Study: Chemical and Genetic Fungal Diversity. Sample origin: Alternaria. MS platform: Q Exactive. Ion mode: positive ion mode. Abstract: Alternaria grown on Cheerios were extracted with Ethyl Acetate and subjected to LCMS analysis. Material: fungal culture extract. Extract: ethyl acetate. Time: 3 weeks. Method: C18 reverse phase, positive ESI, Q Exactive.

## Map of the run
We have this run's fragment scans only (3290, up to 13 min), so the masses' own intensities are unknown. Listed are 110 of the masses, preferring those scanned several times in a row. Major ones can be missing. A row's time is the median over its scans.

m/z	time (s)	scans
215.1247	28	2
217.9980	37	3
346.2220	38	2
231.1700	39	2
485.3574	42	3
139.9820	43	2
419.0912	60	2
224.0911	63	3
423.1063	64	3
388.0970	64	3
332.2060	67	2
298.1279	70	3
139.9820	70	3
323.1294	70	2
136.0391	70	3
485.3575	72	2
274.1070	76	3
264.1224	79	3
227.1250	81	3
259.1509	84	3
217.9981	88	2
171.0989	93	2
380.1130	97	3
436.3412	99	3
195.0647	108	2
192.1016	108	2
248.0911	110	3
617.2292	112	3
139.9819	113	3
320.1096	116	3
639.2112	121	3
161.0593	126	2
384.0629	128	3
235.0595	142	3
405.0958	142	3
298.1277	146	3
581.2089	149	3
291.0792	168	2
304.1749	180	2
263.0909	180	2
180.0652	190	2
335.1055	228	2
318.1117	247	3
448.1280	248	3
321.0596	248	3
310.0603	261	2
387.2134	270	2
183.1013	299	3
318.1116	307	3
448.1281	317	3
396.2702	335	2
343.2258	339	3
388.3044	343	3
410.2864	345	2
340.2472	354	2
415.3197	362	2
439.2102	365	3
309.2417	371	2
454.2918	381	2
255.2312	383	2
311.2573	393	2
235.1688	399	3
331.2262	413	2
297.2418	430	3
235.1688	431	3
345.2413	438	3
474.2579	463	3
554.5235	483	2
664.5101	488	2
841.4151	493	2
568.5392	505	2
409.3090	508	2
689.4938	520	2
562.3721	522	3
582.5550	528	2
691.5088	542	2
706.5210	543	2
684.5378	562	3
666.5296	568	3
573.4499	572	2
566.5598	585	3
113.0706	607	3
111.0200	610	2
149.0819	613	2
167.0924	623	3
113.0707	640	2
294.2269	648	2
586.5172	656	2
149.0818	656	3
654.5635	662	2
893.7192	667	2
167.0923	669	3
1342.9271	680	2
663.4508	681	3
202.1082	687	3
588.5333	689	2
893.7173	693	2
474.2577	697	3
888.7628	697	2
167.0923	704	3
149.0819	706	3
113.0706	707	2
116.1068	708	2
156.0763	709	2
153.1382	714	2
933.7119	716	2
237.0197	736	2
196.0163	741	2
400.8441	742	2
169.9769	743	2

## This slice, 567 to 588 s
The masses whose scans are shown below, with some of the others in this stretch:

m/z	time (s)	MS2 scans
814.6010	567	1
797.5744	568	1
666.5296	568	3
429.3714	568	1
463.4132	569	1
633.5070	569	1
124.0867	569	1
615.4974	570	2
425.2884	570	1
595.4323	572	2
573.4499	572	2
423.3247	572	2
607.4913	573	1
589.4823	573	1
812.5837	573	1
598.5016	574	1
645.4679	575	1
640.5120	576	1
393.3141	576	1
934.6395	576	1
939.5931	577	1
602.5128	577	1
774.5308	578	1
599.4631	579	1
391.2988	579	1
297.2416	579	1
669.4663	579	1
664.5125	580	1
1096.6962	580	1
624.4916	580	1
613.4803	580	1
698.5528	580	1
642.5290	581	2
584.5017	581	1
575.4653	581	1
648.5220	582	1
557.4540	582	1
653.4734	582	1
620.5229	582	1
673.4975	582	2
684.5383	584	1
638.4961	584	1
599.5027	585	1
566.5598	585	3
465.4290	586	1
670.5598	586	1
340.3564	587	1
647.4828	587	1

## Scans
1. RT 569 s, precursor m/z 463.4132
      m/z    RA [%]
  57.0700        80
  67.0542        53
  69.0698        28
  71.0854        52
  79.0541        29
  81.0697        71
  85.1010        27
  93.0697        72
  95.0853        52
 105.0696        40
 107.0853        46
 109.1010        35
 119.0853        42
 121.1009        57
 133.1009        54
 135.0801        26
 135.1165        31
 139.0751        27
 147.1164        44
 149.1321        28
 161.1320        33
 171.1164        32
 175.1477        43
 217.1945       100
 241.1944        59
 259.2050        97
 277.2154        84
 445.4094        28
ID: Tentative composition C30H55O3+.
Peak assignments:
  277.2154 C18H29O2+
  241.1944 C18H25+
  217.1945 C16H25+
  175.1477 C13H19+
  171.1164 C13H15+
  161.1320 C12H17+
  149.1321 C11H17+
  147.1164 C11H15+
  139.0751 C8H11O2+
  135.1165 C10H15+
  135.0801 C9H11O+
  133.1009 C10H13+
  119.0853 C9H11+
  109.1010 C8H13+
  107.0853 C8H11+
  105.0696 C8H9+
  95.0853 C7H11+
  93.0697 C7H9+
  85.1010 C6H13+
  81.0697 C6H9+
  79.0541 C6H7+
  71.0854 C5H11+
  69.0698 C5H9+
  67.0542 C5H7+
  57.0700 C4H9+

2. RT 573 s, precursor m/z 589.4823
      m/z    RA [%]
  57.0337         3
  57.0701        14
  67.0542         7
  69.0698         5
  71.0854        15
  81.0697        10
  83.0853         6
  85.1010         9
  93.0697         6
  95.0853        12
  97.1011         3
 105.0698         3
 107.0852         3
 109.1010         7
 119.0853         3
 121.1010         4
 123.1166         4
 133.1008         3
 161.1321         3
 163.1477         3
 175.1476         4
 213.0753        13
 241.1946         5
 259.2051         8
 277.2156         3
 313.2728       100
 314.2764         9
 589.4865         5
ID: Ion C37H65O5+, likely [M+H]+ of C37H64O5; structure open. Class: Glycerolipids.
Peak assignments:
  589.4865 C37H65O5+ (precursor)
  313.2728 C19H37O3+
  259.2051 C18H27O+
  241.1946 C18H25+
  213.0753 C10H13O5+
  109.1010 C8H13+
  95.0853 C7H11+
  93.0697 C7H9+
  85.1010 C6H13+
  83.0853 C6H11+
  81.0697 C6H9+
  71.0854 C5H11+
  69.0698 C5H9+
  67.0542 C5H7+
  57.0701 C4H9+

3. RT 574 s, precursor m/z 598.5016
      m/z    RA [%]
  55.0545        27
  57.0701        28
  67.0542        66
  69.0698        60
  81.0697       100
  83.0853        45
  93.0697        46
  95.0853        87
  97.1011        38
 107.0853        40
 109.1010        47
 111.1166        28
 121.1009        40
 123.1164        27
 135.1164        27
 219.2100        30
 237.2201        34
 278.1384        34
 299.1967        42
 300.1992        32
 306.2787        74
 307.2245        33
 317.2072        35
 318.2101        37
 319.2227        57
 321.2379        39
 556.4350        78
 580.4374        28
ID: Low-mass fragments fit 135.1164 C10H15+, 123.1164 C9H15+, 111.1166 C8H15+, 109.1010 C8H13+, 107.0853 C8H11+, 97.1011 C7H13+, 95.0853 C7H11+, 93.0697 C7H9+, 83.0853 C6H11+, 81.0697 C6H9+, 69.0698 C5H9+, 67.0542 C5H7+, 57.0701 C4H9+, 55.0545 C4H7+. Formula: undetermined. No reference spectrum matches.

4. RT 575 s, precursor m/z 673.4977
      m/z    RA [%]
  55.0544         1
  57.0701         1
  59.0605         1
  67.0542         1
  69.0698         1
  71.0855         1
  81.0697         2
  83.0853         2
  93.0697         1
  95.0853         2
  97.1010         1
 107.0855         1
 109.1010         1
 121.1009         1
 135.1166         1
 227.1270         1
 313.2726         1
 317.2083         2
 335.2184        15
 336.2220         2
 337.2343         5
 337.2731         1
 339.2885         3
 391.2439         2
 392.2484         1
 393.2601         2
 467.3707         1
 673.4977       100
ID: Tentative composition C39H70NaO7+.
Peak assignments:
  673.4977 C39H70NaO7+ (precursor)
  393.2601 C21H38NaO5+
  391.2439 C21H36NaO5+
  339.2885 C21H39O3+
  337.2343 C18H34NaO4+
  335.2184 C18H32NaO4+
  317.2083 C18H30NaO3+
  313.2726 C19H37O3+
  227.1270 C12H19O4+
  135.1166 C10H15+
  109.1010 C8H13+
  97.1010 C7H13+
  95.0853 C7H11+
  93.0697 C7H9+
  83.0853 C6H11+
  81.0697 C6H9+
  71.0855 C5H11+
  69.0698 C5H9+
  67.0542 C5H7+
  57.0701 C4H9+
  55.0544 C4H7+

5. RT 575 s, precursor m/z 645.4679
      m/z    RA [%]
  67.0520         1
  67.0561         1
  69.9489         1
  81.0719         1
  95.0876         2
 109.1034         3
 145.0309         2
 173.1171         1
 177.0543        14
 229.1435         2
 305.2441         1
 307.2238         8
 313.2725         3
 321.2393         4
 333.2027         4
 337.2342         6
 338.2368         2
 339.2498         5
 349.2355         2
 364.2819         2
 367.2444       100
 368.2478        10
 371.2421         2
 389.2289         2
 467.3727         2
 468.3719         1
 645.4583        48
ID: Tentative composition C37H66NaO7+. A better scan would help confirm this.
Peak assignments:
  367.2444 C19H36NaO5+
  339.2498 C18H36NaO4+
  337.2342 C18H34NaO4+
  333.2027 C18H30NaO4+
  321.2393 C18H34NaO3+
  307.2238 C17H32NaO3+
  177.0543 C10H9O3+

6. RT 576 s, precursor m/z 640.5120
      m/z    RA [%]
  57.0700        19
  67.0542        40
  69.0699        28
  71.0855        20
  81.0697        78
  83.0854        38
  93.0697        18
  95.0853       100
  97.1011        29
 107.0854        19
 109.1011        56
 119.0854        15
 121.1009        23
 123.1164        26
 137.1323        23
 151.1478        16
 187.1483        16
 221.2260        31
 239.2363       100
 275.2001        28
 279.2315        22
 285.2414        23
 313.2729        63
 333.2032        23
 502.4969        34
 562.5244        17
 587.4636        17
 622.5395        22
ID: Tentative composition C37H70NO7+. A better scan would help confirm this.
Peak assignments:
  502.4969 C34H64NO+
  313.2729 C19H37O3+
  285.2414 C17H33O3+
  279.2315 C18H31O2+
  275.2001 C18H27O2+
  239.2363 C16H31O+
  221.2260 C16H29+
  187.1483 C14H19+
  151.1478 C11H19+
  137.1323 C10H17+
  123.1164 C9H15+
  119.0854 C9H11+
  109.1011 C8H13+
  107.0854 C8H11+
  97.1011 C7H13+
  95.0853 C7H11+
  93.0697 C7H9+
  83.0854 C6H11+
  81.0697 C6H9+
  71.0855 C5H11+
  69.0699 C5H9+
  67.0542 C5H7+
  57.0700 C4H9+

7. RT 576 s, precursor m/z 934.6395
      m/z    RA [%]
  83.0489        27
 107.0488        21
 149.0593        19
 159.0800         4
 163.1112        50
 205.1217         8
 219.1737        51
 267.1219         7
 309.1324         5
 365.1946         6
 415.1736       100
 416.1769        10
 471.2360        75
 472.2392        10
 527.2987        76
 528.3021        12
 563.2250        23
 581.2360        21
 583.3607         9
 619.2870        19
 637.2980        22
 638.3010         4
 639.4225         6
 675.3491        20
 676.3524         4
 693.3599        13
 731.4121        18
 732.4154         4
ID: [M+NH4]+ of C56H84O10, probably CC(C)(C)c1cc(CCC(=O)OCC(CO)(COC(=O)CCc2cc(C(C)(C)C)c(O)c(C(C)(C)C)c2)COC(=O)CCc2cc(C(C)(C)C)c(O)c(C(C)(C)C)c2)cc(C(C)(C)C)c1O.
Peak assignments:
  693.3599 C40H53O10+
  639.4225 C39H59O7+
  637.2980 C36H45O10+
  583.3607 C35H51O7+
  581.2360 C32H37O10+
  527.2987 C31H43O7+
  471.2360 C27H35O7+
  415.1736 C23H27O7+
  365.1946 C20H29O6+
  309.1324 C16H21O6+
  267.1219 C14H19O5+
  219.1737 C15H23O+ (*Cc1cc(C(C)(C)C)c(O)c(C(C)(C)C)c1)
  205.1217 C13H17O2+
  163.1112 C11H15O+
  159.0800 C11H11O+
  149.0593 C9H9O2+
  107.0488 C7H7O+ hydroxybenzyl
  83.0489 C5H7O+
Structure candidates for C56H84O10 [M+NH4]+, most likely first:
  CC(C)(C)c1cc(CCC(=O)OCC(CO)(COC(=O)CCc2cc(C(C)(C)C)c(O)c(C(C)(C)C)c2)COC(=O)CCc2cc(C(C)(C)C)c(O)c(C(C)(C)C)c2)cc(C(C)(C)C)c1O, p=0.75
  none of these, p=0.25

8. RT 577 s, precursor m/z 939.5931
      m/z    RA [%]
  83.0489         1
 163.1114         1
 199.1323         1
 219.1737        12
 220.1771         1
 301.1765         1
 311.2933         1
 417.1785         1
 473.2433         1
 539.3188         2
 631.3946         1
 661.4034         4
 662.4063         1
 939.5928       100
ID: Elutes with scan 7, and the two masses fit one molecule, C56H84O10, as [M+NH4]+ there and [M+Na]+ here. [M+Na]+ of C56H84O10; best candidate, uncertain: CC(C)(C)c1cc(CCC(=O)OCC(CO)(COC(=O)CCc2cc(C(C)(C)C)c(O)c(C(C)(C)C)c2)COC(=O)CCc2cc(C(C)(C)C)c(O)c(C(C)(C)C)c2)cc(C(C)(C)C)c1O.
Peak assignments:
  939.5928 C56H84NaO10+ (precursor)
  631.3946 C38H56NaO6+
  473.2433 C32H34NaO2+
  311.2933 C20H39O2+
  301.1765 C17H26NaO3+
  219.1737 C15H23O+
  199.1323 C11H19O3+
  163.1114 C11H15O+
  83.0489 C5H7O+
Structure candidates for C56H84O10 [M+Na]+, most likely first:
  CC(C)(C)c1cc(CCC(=O)OCC(CO)(COC(=O)CCc2cc(C(C)(C)C)c(O)c(C(C)(C)C)c2)COC(=O)CCc2cc(C(C)(C)C)c(O)c(C(C)(C)C)c2)cc(C(C)(C)C)c1O, p=0.56
  none of these, p=0.44

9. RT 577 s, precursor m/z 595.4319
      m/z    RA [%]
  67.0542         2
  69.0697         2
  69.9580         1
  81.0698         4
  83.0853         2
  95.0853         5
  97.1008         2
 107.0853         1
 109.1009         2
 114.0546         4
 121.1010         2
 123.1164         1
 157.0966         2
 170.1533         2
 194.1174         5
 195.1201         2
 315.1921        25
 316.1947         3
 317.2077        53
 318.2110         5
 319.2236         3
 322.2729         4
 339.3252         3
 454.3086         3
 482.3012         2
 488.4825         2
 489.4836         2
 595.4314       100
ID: Tentative composition C36H60NaO5+.
Peak assignments:
  595.4314 C36H60NaO5+ (precursor)
  339.3252 C22H43O2+
  319.2236 C18H32NaO3+
  317.2077 C18H30NaO3+
  315.1921 C18H28NaO3+
  95.0853 C7H11+
  81.0698 C6H9+
  67.0542 C5H7+

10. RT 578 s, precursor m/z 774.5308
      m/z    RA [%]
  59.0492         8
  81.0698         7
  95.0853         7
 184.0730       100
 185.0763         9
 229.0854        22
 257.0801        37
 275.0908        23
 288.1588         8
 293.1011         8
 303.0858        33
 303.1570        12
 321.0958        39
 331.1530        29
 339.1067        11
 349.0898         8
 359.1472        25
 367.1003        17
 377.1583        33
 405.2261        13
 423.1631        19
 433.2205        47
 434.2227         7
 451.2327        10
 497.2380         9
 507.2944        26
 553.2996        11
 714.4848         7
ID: Low-mass fragments fit 95.0853 C7H11+, 81.0698 C6H9+, 59.0492 C3H7O+. Formula: undetermined. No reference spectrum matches.

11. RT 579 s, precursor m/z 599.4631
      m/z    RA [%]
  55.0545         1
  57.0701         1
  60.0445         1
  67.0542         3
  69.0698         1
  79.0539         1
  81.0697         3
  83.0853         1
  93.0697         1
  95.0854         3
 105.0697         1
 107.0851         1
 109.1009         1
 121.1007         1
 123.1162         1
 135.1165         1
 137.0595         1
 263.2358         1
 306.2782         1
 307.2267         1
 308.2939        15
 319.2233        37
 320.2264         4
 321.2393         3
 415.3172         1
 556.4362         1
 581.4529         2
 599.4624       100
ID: Tentative composition C36H64NaO5+.
Peak assignments:
  599.4624 C36H64NaO5+ (precursor)
  581.4529 C36H62NaO4+
  321.2393 C18H34NaO3+
  319.2233 C18H32NaO3+
  95.0854 C7H11+
  81.0697 C6H9+
  67.0542 C5H7+

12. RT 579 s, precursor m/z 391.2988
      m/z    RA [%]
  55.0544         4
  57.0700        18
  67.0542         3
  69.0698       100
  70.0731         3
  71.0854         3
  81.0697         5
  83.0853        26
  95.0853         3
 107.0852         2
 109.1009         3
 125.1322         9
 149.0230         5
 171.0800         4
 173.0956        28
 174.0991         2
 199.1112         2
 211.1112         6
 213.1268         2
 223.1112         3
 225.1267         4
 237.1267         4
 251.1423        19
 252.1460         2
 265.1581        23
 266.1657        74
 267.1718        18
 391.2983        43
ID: Tentative formulas, best first: C28H39O+ 0.83. Assuming C28H39O+: peaks explained: 265.1581 C19H21O+, 251.1423 C18H19O+, 237.1267 C17H17O+, 225.1267 C16H17O+, 211.1112 C15H15O+, 173.0956 C12H13O+, 171.0800 C12H11O+, 125.1322 C9H17+, 83.0853 C6H11+, 81.0697 C6H9+, 69.0698 C5H9+, 57.0700 C4H9+. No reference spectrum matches.

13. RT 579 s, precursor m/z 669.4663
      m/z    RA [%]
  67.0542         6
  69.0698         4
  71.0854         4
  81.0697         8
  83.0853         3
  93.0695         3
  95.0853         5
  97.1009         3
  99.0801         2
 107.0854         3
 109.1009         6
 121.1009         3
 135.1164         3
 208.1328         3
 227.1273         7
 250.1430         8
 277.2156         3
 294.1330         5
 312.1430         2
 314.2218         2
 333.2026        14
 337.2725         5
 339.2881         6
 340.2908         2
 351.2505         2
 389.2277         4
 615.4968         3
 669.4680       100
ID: Ion C39H66NaO7+, likely [M+Na]+ of C39H66O7; structure open. This ion alone may not settle the call.
Peak assignments:
  669.4680 C39H66NaO7+ (precursor)
  389.2277 C21H34NaO5+
  351.2505 C19H36NaO4+
  339.2881 C21H39O3+
  337.2725 C21H37O3+
  333.2026 C18H30NaO4+
  314.2218 C19H31NaO2+•
  277.2156 C18H29O2+
  227.1273 C12H19O4+
  135.1164 C10H15+
  109.1009 C8H13+
  107.0854 C8H11+
  99.0801 C6H11O+
  97.1009 C7H13+
  95.0853 C7H11+
  93.0695 C7H9+
  83.0853 C6H11+
  81.0697 C6H9+
  71.0854 C5H11+
  69.0698 C5H9+
  67.0542 C5H7+

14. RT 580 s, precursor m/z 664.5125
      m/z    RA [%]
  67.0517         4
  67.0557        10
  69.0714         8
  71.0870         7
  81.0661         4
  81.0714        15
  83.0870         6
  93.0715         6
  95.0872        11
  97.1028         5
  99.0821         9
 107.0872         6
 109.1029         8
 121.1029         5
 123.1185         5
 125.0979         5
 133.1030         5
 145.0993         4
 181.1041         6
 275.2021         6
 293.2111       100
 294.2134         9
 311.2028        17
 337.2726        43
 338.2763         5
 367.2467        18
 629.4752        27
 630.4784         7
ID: Appears at about the same time as scan 13, and the two masses fit one molecule, C39H66O7, as [M+Na]+ there and [M+NH4]+ here. That would make the ion C39H70NO7+.
Peak assignments:
  629.4752 C39H65O6+
  367.2467 C21H35O5+
  337.2726 C21H37O3+
  293.2111 C18H29O3+

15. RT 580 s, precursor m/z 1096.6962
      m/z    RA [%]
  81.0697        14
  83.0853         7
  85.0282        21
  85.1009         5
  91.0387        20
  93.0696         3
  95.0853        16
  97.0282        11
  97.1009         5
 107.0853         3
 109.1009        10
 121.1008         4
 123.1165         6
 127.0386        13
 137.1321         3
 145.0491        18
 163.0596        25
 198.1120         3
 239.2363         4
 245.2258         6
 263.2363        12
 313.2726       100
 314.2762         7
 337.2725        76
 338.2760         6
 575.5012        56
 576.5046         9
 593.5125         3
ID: Low-mass fragments fit 163.0596 C6H11O5+, 145.0491 C6H9O4+, 127.0386 C6H7O3+, 123.1165 C9H15+, 109.1009 C8H13+, 97.0282 C5H5O2+, 95.0853 C7H11+, 91.0387 C3H7O3+, 85.0282 C4H5O2+, 83.0853 C6H11+, 81.0697 C6H9+. Formula: undetermined. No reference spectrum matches.

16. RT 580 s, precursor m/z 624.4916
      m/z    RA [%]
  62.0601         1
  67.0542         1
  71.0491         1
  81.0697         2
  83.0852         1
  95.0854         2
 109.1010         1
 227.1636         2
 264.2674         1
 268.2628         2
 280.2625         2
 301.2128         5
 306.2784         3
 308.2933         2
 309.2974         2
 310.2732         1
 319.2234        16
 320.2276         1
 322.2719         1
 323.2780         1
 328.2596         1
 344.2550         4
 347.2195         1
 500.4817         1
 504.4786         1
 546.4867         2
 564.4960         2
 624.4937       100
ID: Low-mass fragments fit 109.1010 C8H13+, 95.0854 C7H11+, 83.0852 C6H11+, 81.0697 C6H9+, 71.0491 C4H7O+, 67.0542 C5H7+, 62.0601 C2H8NO+. Formula: undetermined. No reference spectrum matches.

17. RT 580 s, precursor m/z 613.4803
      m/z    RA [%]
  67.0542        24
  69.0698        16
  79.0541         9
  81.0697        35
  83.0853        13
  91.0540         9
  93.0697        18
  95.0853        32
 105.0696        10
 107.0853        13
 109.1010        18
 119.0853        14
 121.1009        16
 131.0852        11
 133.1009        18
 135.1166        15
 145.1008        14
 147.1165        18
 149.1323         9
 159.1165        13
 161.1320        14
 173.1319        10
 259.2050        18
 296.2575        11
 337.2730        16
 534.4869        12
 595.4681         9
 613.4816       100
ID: Tentative composition C39H65O5+. Class: Glycerolipids.
Peak assignments:
  613.4816 C39H65O5+ (precursor)
  337.2730 C21H37O3+
  259.2050 C18H27O+
  173.1319 C13H17+
  161.1320 C12H17+
  159.1165 C12H15+
  149.1323 C11H17+
  147.1165 C11H15+
  145.1008 C11H13+
  135.1166 C10H15+
  133.1009 C10H13+
  131.0852 C10H11+
  119.0853 C9H11+
  109.1010 C8H13+
  107.0853 C8H11+
  105.0696 C8H9+
  95.0853 C7H11+
  93.0697 C7H9+
  91.0540 C7H7+
  83.0853 C6H11+
  81.0697 C6H9+
  79.0541 C6H7+
  69.0698 C5H9+
  67.0542 C5H7+

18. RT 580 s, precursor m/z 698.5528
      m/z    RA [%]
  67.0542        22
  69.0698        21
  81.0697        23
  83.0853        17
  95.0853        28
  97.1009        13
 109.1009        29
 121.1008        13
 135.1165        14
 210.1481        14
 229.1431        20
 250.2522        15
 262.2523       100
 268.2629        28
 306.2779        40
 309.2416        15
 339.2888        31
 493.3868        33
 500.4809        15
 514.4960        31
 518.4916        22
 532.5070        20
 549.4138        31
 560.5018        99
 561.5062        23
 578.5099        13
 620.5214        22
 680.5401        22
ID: Tentative composition C40H76NO8+. A better scan would help confirm this.
Peak assignments:
  560.5018 C36H66NO3+
  532.5070 C35H66NO2+
  518.4916 C34H64NO2+
  514.4960 C35H64NO+
  500.4809 C34H62NO+
  493.3868 C30H53O5+
  339.2888 C21H39O3+
  309.2416 C19H33O3+
  306.2779 C20H36NO+
  268.2629 C17H34NO+
  262.2523 C18H32N+
  250.2522 C17H32N+
  229.1431 C12H21O4+
  210.1481 C12H20NO2+
  135.1165 C10H15+
  109.1009 C8H13+
  97.1009 C7H13+
  95.0853 C7H11+
  83.0853 C6H11+
  81.0697 C6H9+
  69.0698 C5H9+
  67.0542 C5H7+

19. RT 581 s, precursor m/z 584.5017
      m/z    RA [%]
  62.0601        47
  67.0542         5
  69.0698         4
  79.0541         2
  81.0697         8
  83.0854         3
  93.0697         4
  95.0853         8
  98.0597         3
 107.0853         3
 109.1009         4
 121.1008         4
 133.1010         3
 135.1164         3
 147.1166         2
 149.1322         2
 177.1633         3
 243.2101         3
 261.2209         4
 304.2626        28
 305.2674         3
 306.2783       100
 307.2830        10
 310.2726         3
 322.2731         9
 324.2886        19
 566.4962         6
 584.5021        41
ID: Ion C38H66NO3+, likely [M+H]+ of C38H65NO3; structure open.
Peak assignments:
  584.5021 C38H66NO3+ (precursor)
  324.2886 C20H38NO2+
  322.2731 C20H36NO2+
  306.2783 C20H36NO+
  304.2626 C20H34NO+
  261.2209 C18H29O+
  109.1009 C8H13+
  95.0853 C7H11+
  81.0697 C6H9+
  67.0542 C5H7+
  62.0601 C2H8NO+
Structure candidates for C38H65NO3 [M+H]+, most likely first:
  CCC=CCC=CCC=CCCCCCCCC(=O)OCCNC(=O)CCCCCCCC=CCC=CCCCCC (in silico), p=0.10
  CCC=CCC=CCC=CCCCCCCCC(=O)N(CCO)C(=O)CCCCCCCC=CCC=CCCCCC (in silico), p=0.05
  none of these, p=0.85

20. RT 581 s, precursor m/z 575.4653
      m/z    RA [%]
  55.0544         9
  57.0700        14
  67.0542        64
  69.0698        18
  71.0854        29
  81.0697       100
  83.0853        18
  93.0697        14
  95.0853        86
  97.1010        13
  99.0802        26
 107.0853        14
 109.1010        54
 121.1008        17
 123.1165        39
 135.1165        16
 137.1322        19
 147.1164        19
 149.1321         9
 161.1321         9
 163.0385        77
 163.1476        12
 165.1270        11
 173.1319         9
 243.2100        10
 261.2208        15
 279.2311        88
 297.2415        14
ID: Tentative composition C36H63O5+. A better scan would help confirm this.
Peak assignments:
  297.2415 C18H33O3+
  279.2311 C18H31O2+
  261.2208 C18H29O+
  243.2100 C18H27+
  173.1319 C13H17+
  165.1270 C11H17O+
  163.1476 C12H19+
  163.0385 C9H7O3+
  161.1321 C12H17+
  149.1321 C11H17+
  147.1164 C11H15+
  137.1322 C10H17+
  135.1165 C10H15+
  123.1165 C9H15+
  109.1010 C8H13+
  107.0853 C8H11+
  99.0802 C6H11O+
  97.1010 C7H13+
  95.0853 C7H11+
  93.0697 C7H9+
  83.0853 C6H11+
  81.0697 C6H9+
  71.0854 C5H11+
  69.0698 C5H9+
  67.0542 C5H7+
  57.0700 C4H9+
  55.0544 C4H7+

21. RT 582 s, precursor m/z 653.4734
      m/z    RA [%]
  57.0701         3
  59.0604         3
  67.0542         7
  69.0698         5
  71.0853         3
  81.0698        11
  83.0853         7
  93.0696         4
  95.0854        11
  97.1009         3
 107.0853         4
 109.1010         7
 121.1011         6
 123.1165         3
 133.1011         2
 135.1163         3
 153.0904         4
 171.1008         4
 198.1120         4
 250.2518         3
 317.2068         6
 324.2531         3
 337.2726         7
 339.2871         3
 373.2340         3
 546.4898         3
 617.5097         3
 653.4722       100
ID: Tentative composition C39H66NaO6+.
Peak assignments:
  653.4722 C39H66NaO6+ (precursor)
  373.2340 C21H34NaO4+
  339.2871 C19H40NaO3+
  337.2726 C21H37O3+
  171.1008 C9H15O3+
  153.0904 C9H13O2+
  135.1163 C10H15+
  133.1011 C10H13+
  123.1165 C9H15+
  109.1010 C8H13+
  107.0853 C8H11+
  97.1009 C7H13+
  95.0854 C7H11+
  93.0696 C7H9+
  83.0853 C6H11+
  81.0698 C6H9+
  71.0853 C5H11+
  69.0698 C5H9+
  67.0542 C5H7+
  57.0701 C4H9+

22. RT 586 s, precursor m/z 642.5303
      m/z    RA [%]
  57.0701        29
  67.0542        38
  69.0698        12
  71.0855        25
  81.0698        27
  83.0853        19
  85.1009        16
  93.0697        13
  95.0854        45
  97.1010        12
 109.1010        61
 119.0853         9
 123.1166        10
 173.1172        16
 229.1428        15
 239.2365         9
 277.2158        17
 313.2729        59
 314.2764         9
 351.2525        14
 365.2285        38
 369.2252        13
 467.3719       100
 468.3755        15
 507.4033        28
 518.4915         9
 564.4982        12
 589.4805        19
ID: Tentative composition C37H72NO7+.
Peak assignments:
  589.4805 C37H65O5+
  564.4982 C35H66NO4+
  518.4915 C34H64NO2+
  467.3719 C28H51O5+
  351.2525 C21H35O4+
  313.2729 C19H37O3+
  277.2158 C18H29O2+
  239.2365 C16H31O+
  229.1428 C12H21O4+
  173.1172 C9H17O3+
  123.1166 C9H15+
  119.0853 C9H11+
  109.1010 C8H13+
  97.1010 C7H13+
  95.0854 C7H11+
  93.0697 C7H9+
  85.1009 C6H13+
  83.0853 C6H11+
  81.0698 C6H9+
  71.0855 C5H11+
  69.0698 C5H9+
  67.0542 C5H7+
  57.0701 C4H9+

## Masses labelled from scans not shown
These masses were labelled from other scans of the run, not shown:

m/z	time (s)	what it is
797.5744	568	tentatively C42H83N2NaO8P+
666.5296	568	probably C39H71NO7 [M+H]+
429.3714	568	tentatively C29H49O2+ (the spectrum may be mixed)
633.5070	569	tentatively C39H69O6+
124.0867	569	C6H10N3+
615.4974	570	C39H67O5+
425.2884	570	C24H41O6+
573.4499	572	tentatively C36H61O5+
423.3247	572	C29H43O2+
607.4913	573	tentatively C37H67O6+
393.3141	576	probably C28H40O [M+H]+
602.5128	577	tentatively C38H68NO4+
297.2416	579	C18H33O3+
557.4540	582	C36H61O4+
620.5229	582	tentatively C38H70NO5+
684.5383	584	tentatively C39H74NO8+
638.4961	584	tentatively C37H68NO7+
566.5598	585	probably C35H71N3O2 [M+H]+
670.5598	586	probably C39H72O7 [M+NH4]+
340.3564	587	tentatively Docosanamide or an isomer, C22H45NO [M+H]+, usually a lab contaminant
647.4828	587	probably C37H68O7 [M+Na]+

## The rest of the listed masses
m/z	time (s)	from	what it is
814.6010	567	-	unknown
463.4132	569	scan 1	tentatively C30H55O3+
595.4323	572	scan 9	tentatively C36H60NaO5+
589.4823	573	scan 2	probably C37H64O5 [M+H]+
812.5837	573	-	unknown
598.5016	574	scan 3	unknown
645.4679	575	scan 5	tentatively C37H66NaO7+
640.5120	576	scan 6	tentatively C37H70NO7+
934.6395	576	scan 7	likely CC(C)(C)c1cc(CCC(=O)OCC(CO)(COC(=O)CCc2cc(C(C)(C)C)c(O)c(C(C)(C)C)c2)COC(=O)CCc2cc(C(C)(C)C)c(O)c(C(C)(C)C)c2)cc(C(C)(C)C)c1O, C56H84O10 [M+NH4]+, usually a lab contaminant
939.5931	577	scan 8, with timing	probably [M+Na]+ of the molecule that gives 934.6395 (C56H84O10), usually a lab contaminant
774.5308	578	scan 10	unknown
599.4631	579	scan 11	tentatively C36H64NaO5+
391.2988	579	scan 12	unknown
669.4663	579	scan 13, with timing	probably [M+Na]+ of the molecule that gives 664.5125 (C39H66O7)
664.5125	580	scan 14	probably C39H66O7 [M+NH4]+
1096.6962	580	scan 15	unknown
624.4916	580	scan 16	unknown
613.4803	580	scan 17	tentatively C39H65O5+
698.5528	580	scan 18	tentatively C40H76NO8+
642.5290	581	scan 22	tentatively C37H72NO7+
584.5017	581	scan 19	probably C38H65NO3 [M+H]+
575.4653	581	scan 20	tentatively C36H63O5+
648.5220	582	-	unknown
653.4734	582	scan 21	tentatively C39H66NaO6+
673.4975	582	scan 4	tentatively C39H70NaO7+
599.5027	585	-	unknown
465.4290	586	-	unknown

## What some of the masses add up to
- At 576 s, 2 masses probably come from one molecule, likely CC(C)(C)c1cc(CCC(=O)OCC(CO)(COC(=O)CCc2cc(C(C)(C)C)c(O)c(C(C)(C)C)c2)COC(=O)CCc2cc(C(C)(C)C)c(O)c(C(C)(C)C)c2)cc(C(C)(C)C)c1O (C56H84O10), usually a lab contaminant: 934.6395 [M+NH4]+ and 939.5931 [M+Na]+.
- At 580 s, 2 masses probably come from one molecule, C39H66O7: 664.5125 [M+NH4]+ and 669.4663 [M+Na]+.